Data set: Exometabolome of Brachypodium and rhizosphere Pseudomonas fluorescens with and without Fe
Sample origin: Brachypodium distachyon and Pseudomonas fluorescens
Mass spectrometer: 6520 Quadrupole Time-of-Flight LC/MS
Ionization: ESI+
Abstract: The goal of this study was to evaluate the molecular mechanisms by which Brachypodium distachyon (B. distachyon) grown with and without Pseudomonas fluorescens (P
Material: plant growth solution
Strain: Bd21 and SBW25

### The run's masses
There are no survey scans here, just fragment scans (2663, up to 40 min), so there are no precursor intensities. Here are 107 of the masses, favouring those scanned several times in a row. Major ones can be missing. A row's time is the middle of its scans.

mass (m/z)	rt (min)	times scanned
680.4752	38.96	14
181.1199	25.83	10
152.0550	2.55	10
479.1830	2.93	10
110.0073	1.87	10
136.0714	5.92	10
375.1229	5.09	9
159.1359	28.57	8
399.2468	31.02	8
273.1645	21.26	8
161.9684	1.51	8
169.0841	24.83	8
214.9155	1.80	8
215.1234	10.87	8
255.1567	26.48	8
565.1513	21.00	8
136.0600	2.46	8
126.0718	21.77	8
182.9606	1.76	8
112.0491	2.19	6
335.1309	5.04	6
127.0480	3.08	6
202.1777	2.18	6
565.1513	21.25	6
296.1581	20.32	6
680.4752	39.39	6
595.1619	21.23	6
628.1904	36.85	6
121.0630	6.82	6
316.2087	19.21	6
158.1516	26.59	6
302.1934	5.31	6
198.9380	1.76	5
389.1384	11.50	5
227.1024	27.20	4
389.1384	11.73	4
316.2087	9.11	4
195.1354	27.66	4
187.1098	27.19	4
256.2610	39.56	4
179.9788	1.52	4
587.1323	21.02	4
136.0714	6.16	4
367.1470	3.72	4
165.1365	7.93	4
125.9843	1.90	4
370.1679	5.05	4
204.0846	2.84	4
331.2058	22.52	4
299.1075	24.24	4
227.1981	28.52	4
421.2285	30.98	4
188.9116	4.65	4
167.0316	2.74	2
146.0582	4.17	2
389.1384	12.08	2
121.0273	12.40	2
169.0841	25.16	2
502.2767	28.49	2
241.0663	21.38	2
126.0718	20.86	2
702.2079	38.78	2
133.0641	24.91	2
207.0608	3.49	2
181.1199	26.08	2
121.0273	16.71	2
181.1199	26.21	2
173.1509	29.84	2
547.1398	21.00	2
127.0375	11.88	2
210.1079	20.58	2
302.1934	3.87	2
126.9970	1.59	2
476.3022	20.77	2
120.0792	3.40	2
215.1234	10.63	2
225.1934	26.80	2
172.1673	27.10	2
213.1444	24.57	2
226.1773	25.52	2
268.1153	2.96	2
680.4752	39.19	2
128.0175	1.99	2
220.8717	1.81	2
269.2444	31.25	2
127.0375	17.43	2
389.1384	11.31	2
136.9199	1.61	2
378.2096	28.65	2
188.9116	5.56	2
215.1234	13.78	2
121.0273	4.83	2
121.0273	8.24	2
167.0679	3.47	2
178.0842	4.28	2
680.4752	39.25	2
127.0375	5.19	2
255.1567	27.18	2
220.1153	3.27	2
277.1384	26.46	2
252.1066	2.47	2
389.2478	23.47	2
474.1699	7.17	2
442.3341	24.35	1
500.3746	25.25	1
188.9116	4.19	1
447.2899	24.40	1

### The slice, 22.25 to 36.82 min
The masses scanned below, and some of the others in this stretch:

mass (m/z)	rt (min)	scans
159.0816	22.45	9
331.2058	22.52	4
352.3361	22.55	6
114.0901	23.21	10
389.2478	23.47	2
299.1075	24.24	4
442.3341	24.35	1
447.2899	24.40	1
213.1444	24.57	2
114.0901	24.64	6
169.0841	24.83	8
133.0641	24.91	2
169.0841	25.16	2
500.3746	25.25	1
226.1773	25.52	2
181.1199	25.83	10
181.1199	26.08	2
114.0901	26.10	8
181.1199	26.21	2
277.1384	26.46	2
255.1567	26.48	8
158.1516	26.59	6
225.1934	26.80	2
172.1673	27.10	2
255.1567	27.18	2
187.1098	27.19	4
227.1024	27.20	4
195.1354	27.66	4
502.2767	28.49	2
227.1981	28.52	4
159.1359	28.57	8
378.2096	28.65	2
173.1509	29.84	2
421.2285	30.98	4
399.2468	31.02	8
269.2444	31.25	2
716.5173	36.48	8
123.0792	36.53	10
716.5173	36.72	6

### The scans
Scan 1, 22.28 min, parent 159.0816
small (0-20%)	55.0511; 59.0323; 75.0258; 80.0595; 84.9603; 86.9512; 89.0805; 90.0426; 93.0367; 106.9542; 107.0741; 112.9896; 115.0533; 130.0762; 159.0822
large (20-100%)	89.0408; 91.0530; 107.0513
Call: Candidate ion formulas, none certain: C8H15OS+, score 0.34.

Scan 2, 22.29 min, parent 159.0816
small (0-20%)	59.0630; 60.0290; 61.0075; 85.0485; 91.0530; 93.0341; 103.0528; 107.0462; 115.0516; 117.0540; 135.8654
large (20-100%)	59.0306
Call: Unknown.

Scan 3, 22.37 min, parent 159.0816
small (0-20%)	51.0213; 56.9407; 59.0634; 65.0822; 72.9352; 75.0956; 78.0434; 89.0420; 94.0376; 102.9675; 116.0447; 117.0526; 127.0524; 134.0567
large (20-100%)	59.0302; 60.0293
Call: Not annotated.

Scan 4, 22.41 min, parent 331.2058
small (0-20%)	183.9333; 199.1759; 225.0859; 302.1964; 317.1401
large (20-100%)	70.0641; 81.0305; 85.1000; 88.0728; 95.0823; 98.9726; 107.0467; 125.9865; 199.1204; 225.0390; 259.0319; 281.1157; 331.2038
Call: Low-mass fragments fit 85.1000 C6H13+, 70.0641 C4H8N+.

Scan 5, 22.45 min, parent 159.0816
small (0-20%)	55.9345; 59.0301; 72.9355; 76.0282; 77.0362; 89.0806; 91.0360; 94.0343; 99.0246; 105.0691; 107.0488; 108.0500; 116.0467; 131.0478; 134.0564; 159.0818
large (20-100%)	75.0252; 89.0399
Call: Low-mass fragments fit 107.0488 C7H7O+, 105.0691 C8H9+.

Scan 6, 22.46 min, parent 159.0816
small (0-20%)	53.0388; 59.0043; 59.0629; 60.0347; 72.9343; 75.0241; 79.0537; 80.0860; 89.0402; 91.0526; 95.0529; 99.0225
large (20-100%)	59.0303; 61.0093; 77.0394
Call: Low-mass fragments fit 79.0537 C6H7+, 53.0388 C4H5+.

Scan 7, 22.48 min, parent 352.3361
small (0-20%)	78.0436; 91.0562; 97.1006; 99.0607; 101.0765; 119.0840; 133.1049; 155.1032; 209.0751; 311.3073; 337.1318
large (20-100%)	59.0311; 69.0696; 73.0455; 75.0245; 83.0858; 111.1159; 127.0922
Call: Low-mass fragments fit 119.0840 C9H11+, 111.1159 C8H15+, 97.1006 C7H13+, 83.0858 C6H11+, 69.0696 C5H9+.

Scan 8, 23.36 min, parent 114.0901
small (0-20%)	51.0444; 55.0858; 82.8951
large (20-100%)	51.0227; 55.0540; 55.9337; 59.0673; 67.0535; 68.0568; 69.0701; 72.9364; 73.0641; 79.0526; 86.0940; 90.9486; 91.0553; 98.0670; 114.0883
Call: The ion is C6H12NO+.
Assigned peaks: m/z 51.0227 C4H3+; m/z 55.0540 C4H7+ (C2H5NO lost); m/z 67.0535 C5H7+ (CH5NO lost); m/z 69.0701 C5H9+ (CH3NO lost); m/z 73.0641 C4H9O+ (C2H3N lost); m/z 79.0526 C6H7+ (H2O + NH3 lost)

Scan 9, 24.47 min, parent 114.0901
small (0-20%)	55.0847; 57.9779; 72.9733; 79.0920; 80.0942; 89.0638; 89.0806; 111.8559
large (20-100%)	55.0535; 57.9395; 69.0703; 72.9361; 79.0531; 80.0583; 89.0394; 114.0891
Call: The ion is C6H12NO+.
Assigned peaks: m/z 55.0535 C4H7+ (C2H5NO lost); m/z 69.0703 C5H9+ (CH3NO lost); m/z 79.0531 C6H7+ (H2O + NH3 lost); m/z 114.0891 precursor

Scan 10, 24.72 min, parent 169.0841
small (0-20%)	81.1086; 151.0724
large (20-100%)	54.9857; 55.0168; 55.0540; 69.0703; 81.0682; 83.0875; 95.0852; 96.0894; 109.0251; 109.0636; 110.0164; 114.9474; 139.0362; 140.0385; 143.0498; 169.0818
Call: The ion is C9H13O3+.
Assigned peaks: m/z 55.0168 C3H3O+ (C6H10O2 lost); m/z 55.0540 C4H7+ (C5H6O3 lost); m/z 69.0703 C5H9+ (C4H4O3 lost); m/z 81.0682 C6H9+ (C3H4O3 lost); m/z 95.0852 C7H11+ (C2H2O3 lost); m/z 109.0636 C7H9O+ (C2H4O2 lost)

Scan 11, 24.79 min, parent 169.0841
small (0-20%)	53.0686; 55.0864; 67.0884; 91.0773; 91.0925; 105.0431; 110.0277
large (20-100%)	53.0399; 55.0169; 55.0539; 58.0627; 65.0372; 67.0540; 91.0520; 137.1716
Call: The ion is C9H13O3+.
Assigned peaks: m/z 55.0169 C3H3O+ (C6H10O2 lost); m/z 55.0539 C4H7+ (C5H6O3 lost); m/z 65.0372 C5H5+ (C4H8O3 lost); m/z 67.0540 C5H7+ (C4H6O3 lost)

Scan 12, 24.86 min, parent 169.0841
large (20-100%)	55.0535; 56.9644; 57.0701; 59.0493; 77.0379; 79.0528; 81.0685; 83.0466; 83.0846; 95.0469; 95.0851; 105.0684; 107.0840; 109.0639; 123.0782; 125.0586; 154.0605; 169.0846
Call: C9H13O3+; most likely C9H12O3 as [M+H]+. No structure assigned.
Assigned peaks: m/z 55.0535 C4H7+ (C5H6O3 lost); m/z 57.0701 C4H9+ (C5H4O3 lost); m/z 59.0493 C3H7O+ (C6H6O2 lost); m/z 77.0379 C6H5+ (C3H8O3 lost); m/z 79.0528 C6H7+ (C3H6O3 lost); m/z 81.0685 C6H9+ (C3H4O3 lost); m/z 83.0846 C6H11+ (C3H2O3 lost); m/z 95.0851 C7H11+ (C2H2O3 lost); m/z 105.0684 C8H9+ (CH2O2 + H2O lost); m/z 107.0840 C8H11+ (CH2O3 lost); m/z 109.0639 C7H9O+ (C2H4O2 lost); m/z 125.0586 C7H9O2+ (C2H4O lost); m/z 154.0605 C8H10O3+•; m/z 169.0846 precursor

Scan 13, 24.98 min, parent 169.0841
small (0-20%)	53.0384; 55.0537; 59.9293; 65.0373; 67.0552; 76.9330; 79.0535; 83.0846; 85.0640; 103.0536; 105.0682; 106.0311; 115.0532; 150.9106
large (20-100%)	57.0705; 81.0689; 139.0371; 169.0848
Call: C9H13O3+; most likely C9H12O3 as [M+H]+. No structure assigned.
Assigned peaks: m/z 53.0384 C4H5+ (C5H8O3 lost); m/z 55.0537 C4H7+ (C5H6O3 lost); m/z 65.0373 C5H5+ (C4H8O3 lost); m/z 79.0535 C6H7+ (C3H6O3 lost); m/z 81.0689 C6H9+ (C3H4O3 lost); m/z 83.0846 C6H11+ (C3H2O3 lost); m/z 85.0640 C5H9O+ (C4H4O2 lost); m/z 103.0536 C8H7+; m/z 105.0682 C8H9+ (CH2O2 + H2O lost); m/z 115.0532 C9H7+ (3 H2O lost); m/z 139.0371 C7H7O3+ (C2H6 lost); m/z 169.0848 precursor

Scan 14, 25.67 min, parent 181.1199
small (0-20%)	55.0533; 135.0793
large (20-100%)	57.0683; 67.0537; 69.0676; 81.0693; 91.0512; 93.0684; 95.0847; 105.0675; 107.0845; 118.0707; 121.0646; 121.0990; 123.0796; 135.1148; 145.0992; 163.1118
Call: C11H17O2+; most likely C11H16O2 as [M+H]+. No structure assigned.
Possible structures for C11H16O2 [M+H]+ (probability): Dihydroactinidiolide, CC1(C)CCCC2(C)OC(=O)C=C12: 45%; 4-(4-methylpent-3-enyl)-2,3-dihydropyran-6-one, CC(C)=CCCC1=CC(=O)OCC1: 9%; not listed: 46%
Assigned peaks: m/z 55.0533 C4H7+ (C7H10O2 lost); m/z 67.0537 C5H7+ (C6H10O2 lost); m/z 81.0693 C6H9+ (C5H8O2 lost); m/z 93.0684 C7H9+ (C4H8O2 lost); m/z 95.0847 C7H11+ (C4H6O2 lost); m/z 107.0845 C8H11+ (C3H6O2 lost); m/z 121.0646 C8H9O+ (C3H8O lost); m/z 123.0796 C8H11O+ (C3H6O lost); m/z 135.0793 C9H11O+ (C2H6O lost); m/z 135.1148 C10H15+ (CH2O2 lost); m/z 145.0992 C11H13+ (2 H2O lost)

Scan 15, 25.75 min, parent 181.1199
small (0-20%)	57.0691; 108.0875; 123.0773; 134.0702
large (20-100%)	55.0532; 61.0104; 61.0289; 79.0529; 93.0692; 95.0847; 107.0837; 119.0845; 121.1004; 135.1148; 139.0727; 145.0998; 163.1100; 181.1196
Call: C11H17O2+; most likely C11H16O2 as [M+H]+. No structure assigned.
Possible structures for C11H16O2 [M+H]+ (probability): Dihydroactinidiolide, CC1(C)CCCC2(C)OC(=O)C=C12: 45%; 2,2-dimethyl-5-[(E)-pent-2-en-2-yl]furan-3-one, CCC=C(C)C1=CC(=O)C(C)(C)O1: 4%; not listed: 51%
Assigned peaks: m/z 55.0532 C4H7+ (C7H10O2 lost); m/z 57.0691 C4H9+ (C7H8O2 lost); m/z 61.0289 C2H5O2+ (C9H12 lost); m/z 79.0529 C6H7+ (C5H10O2 lost); m/z 93.0692 C7H9+ (C4H8O2 lost); m/z 95.0847 C7H11+ (C4H6O2 lost); m/z 107.0837 C8H11+ (C3H6O2 lost); m/z 119.0845 C9H11+ (C2H6O2 lost); m/z 121.1004 C9H13+ (C2H4O2 lost); m/z 135.1148 C10H15+ (CH2O2 lost); m/z 145.0998 C11H13+ (2 H2O lost); m/z 163.1100 C11H15O+ (H2O lost); m/z 181.1196 precursor

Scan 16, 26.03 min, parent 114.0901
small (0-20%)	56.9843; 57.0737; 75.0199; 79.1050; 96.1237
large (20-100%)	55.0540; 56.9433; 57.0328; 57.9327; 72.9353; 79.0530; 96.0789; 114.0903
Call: C6H12NO+; most likely C6H11NO as [M+H]+. No structure assigned.
Possible structures for C6H11NO [M+H]+ (probability): Caprolactam, OC1=NCCCCC1: 44%; Cyclohexanone oxime, ON=C1CCCCC1: 5%; not listed: 51%
Assigned peaks: m/z 55.0540 C4H7+ (C2H5NO lost); m/z 57.0328 C3H5O+ (C3H7N lost); m/z 79.0530 C6H7+ (H2O + NH3 lost); m/z 96.0789 C6H10N+ (H2O lost); m/z 114.0903 precursor

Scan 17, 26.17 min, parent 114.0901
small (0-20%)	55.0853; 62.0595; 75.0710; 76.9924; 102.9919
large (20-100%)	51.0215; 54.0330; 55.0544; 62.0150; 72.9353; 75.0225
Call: C6H12NO+; most likely C6H11NO as [M+H]+. No structure assigned.
Possible structures (probability): Norleucine, CCCCC(N)C(=O)O as [M+H-H2O]+: 16%; 3,4-dimethylpyrrolidin-2-one, CC1CNC(=O)C1C as [M+H]+: 4%; not listed: 80%
Assigned peaks: m/z 51.0215 C4H3+; m/z 54.0330 C3H4N+ (C3H8O lost); m/z 55.0544 C4H7+ (C2H5NO lost); m/z 62.0595 C2H8NO+ (C4H4 lost)

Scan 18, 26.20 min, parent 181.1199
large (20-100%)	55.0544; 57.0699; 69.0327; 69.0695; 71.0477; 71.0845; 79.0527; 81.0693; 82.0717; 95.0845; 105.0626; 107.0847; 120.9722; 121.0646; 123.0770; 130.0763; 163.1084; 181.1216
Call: The ion is C11H17O2+.
Possible structures for C11H16O2 [M+H]+ (probability): Dihydroactinidiolide, CC1(C)CCCC2(C)OC(=O)C=C12: 19%; not listed: 81%
Assigned peaks: m/z 55.0544 C4H7+ (C7H10O2 lost); m/z 57.0699 C4H9+ (C7H8O2 lost); m/z 69.0327 C4H5O+ (C7H12O lost); m/z 69.0695 C5H9+ (C6H8O2 lost); m/z 71.0477 C4H7O+ (C7H10O lost); m/z 71.0845 C5H11+ (C6H6O2 lost); m/z 79.0527 C6H7+ (C5H10O2 lost); m/z 81.0693 C6H9+ (C5H8O2 lost); m/z 95.0845 C7H11+ (C4H6O2 lost); m/z 107.0847 C8H11+ (C3H6O2 lost); m/z 121.0646 C8H9O+ (C3H8O lost); m/z 130.0763 C10H10+•; m/z 181.1216 precursor

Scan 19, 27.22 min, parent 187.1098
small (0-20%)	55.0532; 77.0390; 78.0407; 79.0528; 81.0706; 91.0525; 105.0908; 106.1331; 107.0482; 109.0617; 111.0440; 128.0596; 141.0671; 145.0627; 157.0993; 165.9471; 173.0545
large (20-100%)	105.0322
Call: The ion is C13H15O+.
Assigned peaks: m/z 55.0532 C4H7+ (C9H8O lost); m/z 77.0390 C6H5+ (C7H10O lost); m/z 79.0528 C6H7+ (C7H8O lost); m/z 91.0525 C7H7+ (C6H8O lost); m/z 105.0322 C7H5O+ (C6H10 lost); m/z 107.0482 C7H7O+ (C6H8 lost); m/z 145.0627 C10H9O+ (C3H6 lost); m/z 157.0993 C12H13+ (CH2O lost)

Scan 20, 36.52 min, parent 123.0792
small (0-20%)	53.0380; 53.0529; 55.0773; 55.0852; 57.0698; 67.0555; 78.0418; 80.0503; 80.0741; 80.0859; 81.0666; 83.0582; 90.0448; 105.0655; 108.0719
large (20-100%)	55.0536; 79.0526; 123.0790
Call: The ion is C8H11O+.
Assigned peaks: m/z 53.0380 C4H5+ (C4H6O lost); m/z 55.0536 C4H7+ (C4H4O lost); m/z 57.0698 C4H9+ (C4H2O lost); m/z 79.0526 C6H7+ (C2H4O lost); m/z 90.0448 C7H6+•; m/z 123.0790 precursor

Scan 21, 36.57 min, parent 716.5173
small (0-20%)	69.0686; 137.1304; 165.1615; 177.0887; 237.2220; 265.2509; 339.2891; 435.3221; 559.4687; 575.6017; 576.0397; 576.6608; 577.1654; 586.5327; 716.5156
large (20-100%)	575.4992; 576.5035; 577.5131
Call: Level 3: PE 34:2 | C39H74NO8P | [M+H]+. Sum composition; the individual chains are not resolved.
Assigned peaks: m/z 575.4992 C37H67O4+ (C2H8NO4P lost); m/z 577.5131 C37H69O4+ (C2H6NO4P lost); m/z 716.5156 precursor

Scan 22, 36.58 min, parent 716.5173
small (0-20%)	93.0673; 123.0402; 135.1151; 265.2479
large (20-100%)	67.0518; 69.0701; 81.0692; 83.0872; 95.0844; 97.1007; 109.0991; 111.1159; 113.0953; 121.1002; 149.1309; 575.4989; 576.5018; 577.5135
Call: PE 34:2, C39H74NO8P, [M+H]+; phosphatidylethanolamine by its class-specific fragments. Sum composition; the individual chains are not resolved.
Assigned peaks: m/z 69.0701 C5H9+; m/z 81.0692 C6H9+; m/z 95.0844 C7H11+; m/z 97.1007 C7H13+; m/z 111.1159 C8H15+; m/z 113.0953 C7H13O+; m/z 121.1002 C9H13+; m/z 135.1151 C10H15+; m/z 149.1309 C11H17+; m/z 575.4989 C37H67O4+ (C2H8NO4P lost); m/z 577.5135 C37H69O4+ (C2H6NO4P lost)

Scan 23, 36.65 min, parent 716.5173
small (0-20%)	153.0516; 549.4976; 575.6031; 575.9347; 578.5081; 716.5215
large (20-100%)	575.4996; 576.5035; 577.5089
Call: Level 3: PE 34:2 | C39H74NO8P | [M+H]+. Sum composition; the individual chains are not resolved.
Assigned peaks: m/z 575.4996 C37H67O4+ (C2H8NO4P lost); m/z 716.5215 precursor

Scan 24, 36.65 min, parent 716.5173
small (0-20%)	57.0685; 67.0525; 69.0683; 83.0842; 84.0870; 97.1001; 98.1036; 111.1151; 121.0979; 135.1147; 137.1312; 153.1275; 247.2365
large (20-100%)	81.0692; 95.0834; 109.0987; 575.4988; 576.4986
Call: PE 34:2, C39H74NO8P, [M+H]+; phosphatidylethanolamine by its class-specific fragments. Sum composition; the individual chains are not resolved.
Assigned peaks: m/z 57.0685 C4H9+; m/z 69.0683 C5H9+; m/z 81.0692 C6H9+; m/z 83.0842 C6H11+; m/z 97.1001 C7H13+; m/z 111.1151 C8H15+; m/z 135.1147 C10H15+; m/z 137.1312 C10H17+; m/z 575.4988 C37H67O4+ (C2H8NO4P lost)

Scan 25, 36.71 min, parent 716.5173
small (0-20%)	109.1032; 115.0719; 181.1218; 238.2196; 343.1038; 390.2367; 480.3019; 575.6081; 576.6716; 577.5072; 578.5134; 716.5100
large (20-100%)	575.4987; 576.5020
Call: PE 34:2, C39H74NO8P, [M+H]+; phosphatidylethanolamine by its class-specific fragments. Only the total of carbons and double bonds is known.
Assigned peaks: m/z 575.4987 C37H67O4+ (C2H8NO4P lost); m/z 716.5100 precursor

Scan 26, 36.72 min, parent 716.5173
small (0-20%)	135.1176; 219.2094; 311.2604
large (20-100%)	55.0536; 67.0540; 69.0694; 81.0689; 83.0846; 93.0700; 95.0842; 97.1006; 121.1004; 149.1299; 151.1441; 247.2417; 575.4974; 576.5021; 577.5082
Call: phosphatidylethanolamine; PE 34:2; C39H74NO8P; [M+H]+.
Assigned peaks: m/z 55.0536 C4H7+; m/z 67.0540 C5H7+; m/z 69.0694 C5H9+; m/z 81.0689 C6H9+; m/z 83.0846 C6H11+; m/z 93.0700 C7H9+; m/z 95.0842 C7H11+; m/z 97.1006 C7H13+; m/z 121.1004 C9H13+; m/z 219.2094 C16H27+; m/z 575.4974 C37H67O4+ (C2H8NO4P lost)

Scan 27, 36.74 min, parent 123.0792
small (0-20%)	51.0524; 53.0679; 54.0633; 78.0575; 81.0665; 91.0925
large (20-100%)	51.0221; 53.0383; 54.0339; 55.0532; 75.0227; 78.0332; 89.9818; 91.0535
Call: The ion is C8H11O+.
Possible structures for C8H10O [M+H]+ (probability): 3-[(E)-but-1-enyl]furan, CCC=Cc1ccoc1: 11%; 3-cyclopropylpent-4-ynal, C#CC(CC=O)C1CC1: 8%; 3-methyl-5,6-dihydro-4H-cyclopenta[b]furan, Cc1coc2c1CCC2: 5%; not listed: 76%
Assigned peaks: m/z 51.0221 C4H3+ (C4H8O lost); m/z 53.0383 C4H5+ (C4H6O lost); m/z 55.0532 C4H7+ (C4H4O lost); m/z 91.0535 C7H7+ (CH4O lost)

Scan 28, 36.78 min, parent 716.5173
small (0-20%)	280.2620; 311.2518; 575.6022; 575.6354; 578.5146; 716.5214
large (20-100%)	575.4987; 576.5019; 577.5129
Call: phosphatidylethanolamine; PE 34:2; C39H74NO8P; [M+H]+. Sum composition; the individual chains are not resolved.
Assigned peaks: m/z 575.4987 C37H67O4+ (C2H8NO4P lost); m/z 577.5129 C37H69O4+ (C2H6NO4P lost); m/z 716.5214 precursor

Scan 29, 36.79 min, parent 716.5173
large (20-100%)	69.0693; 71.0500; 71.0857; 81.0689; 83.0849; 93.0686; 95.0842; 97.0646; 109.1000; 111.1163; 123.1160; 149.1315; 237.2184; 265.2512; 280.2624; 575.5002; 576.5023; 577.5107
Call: phosphatidylethanolamine; PE 34:2; C39H74NO8P; [M+H]+.
Assigned peaks: m/z 69.0693 C5H9+; m/z 71.0857 C5H11+; m/z 81.0689 C6H9+; m/z 83.0849 C6H11+; m/z 93.0686 C7H9+; m/z 95.0842 C7H11+; m/z 97.0646 C6H9O+; m/z 109.1000 C8H13+; m/z 111.1163 C8H15+; m/z 123.1160 C9H15+; m/z 149.1315 C11H17+; m/z 237.2184 C16H29O+; m/z 265.2512 C18H33O+; m/z 280.2624 C18H34NO+; m/z 575.5002 C37H67O4+ (C2H8NO4P lost); m/z 577.5107 C37H69O4+ (C2H6NO4P lost)

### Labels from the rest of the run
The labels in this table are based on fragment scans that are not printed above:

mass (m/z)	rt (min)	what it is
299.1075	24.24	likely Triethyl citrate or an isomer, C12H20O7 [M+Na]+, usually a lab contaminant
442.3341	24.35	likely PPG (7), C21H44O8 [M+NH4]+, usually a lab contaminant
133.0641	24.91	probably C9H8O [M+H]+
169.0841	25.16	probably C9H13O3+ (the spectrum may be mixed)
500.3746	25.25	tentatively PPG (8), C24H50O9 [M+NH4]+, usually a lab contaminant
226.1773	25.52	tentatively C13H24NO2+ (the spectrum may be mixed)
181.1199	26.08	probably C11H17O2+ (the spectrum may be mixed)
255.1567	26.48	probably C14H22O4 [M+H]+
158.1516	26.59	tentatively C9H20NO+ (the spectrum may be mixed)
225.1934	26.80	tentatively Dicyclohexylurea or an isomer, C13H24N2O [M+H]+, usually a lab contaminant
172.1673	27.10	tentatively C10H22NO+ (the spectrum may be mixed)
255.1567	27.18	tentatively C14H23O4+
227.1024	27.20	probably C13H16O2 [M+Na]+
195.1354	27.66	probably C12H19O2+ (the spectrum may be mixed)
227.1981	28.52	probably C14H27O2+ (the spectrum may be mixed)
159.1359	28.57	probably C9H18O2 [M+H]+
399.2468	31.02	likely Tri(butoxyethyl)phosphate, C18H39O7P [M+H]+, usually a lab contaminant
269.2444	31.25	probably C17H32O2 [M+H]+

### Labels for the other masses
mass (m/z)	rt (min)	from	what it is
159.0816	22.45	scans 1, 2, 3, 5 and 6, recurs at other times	unknown (perhaps background, or a peak's tail)
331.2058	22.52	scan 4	unknown
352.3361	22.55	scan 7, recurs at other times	unknown (perhaps background, or a peak's tail)
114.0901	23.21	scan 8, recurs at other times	C6H12NO+ (perhaps background, or a peak's tail)
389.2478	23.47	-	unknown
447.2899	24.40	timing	probably [M+Na]+ of the molecule that gives 442.3341 (likely PPG (7)), usually a lab contaminant
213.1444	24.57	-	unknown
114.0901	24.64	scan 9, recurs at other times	C6H12NO+ (perhaps background, or a peak's tail)
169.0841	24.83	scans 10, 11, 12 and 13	probably C9H12O3 [M+H]+
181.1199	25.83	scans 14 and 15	probably C11H16O2 [M+H]+
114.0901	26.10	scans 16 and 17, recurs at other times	probably C6H11NO [M+H]+ (perhaps background, or a peak's tail)
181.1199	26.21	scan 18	C11H17O2+
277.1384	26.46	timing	probably [M+Na]+ of the molecule that gives 255.1567 (C14H22O4)
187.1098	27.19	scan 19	C13H15O+
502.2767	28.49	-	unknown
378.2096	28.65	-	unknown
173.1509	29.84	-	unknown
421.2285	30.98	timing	probably [M+Na]+ of the molecule that gives 399.2468 (likely Tri(butoxyethyl)phosphate), usually a lab contaminant
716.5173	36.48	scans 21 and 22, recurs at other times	PE 34:2, C39H74NO8P [M+H]+ (perhaps background, or a peak's tail)
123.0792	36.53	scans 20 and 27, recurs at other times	C8H11O+ (perhaps background, or a peak's tail)
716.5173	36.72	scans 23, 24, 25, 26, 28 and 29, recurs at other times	PE 34:2, C39H74NO8P [M+H]+ (perhaps background, or a peak's tail)

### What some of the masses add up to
- At 24.35 min, 2 masses probably come from one molecule, likely PPG (7) (C21H44O8), usually a lab contaminant: 442.3341 [M+NH4]+ and 447.2899 [M+Na]+.
- At 26.48 min, 2 masses probably come from one molecule, C14H22O4: 255.1567 [M+H]+ and 277.1384 [M+Na]+.
- At 31.02 min, 2 masses probably come from one molecule, likely Tri(butoxyethyl)phosphate (C18H39O7P), usually a lab contaminant: 399.2468 [M+H]+ and 421.2285 [M+Na]+.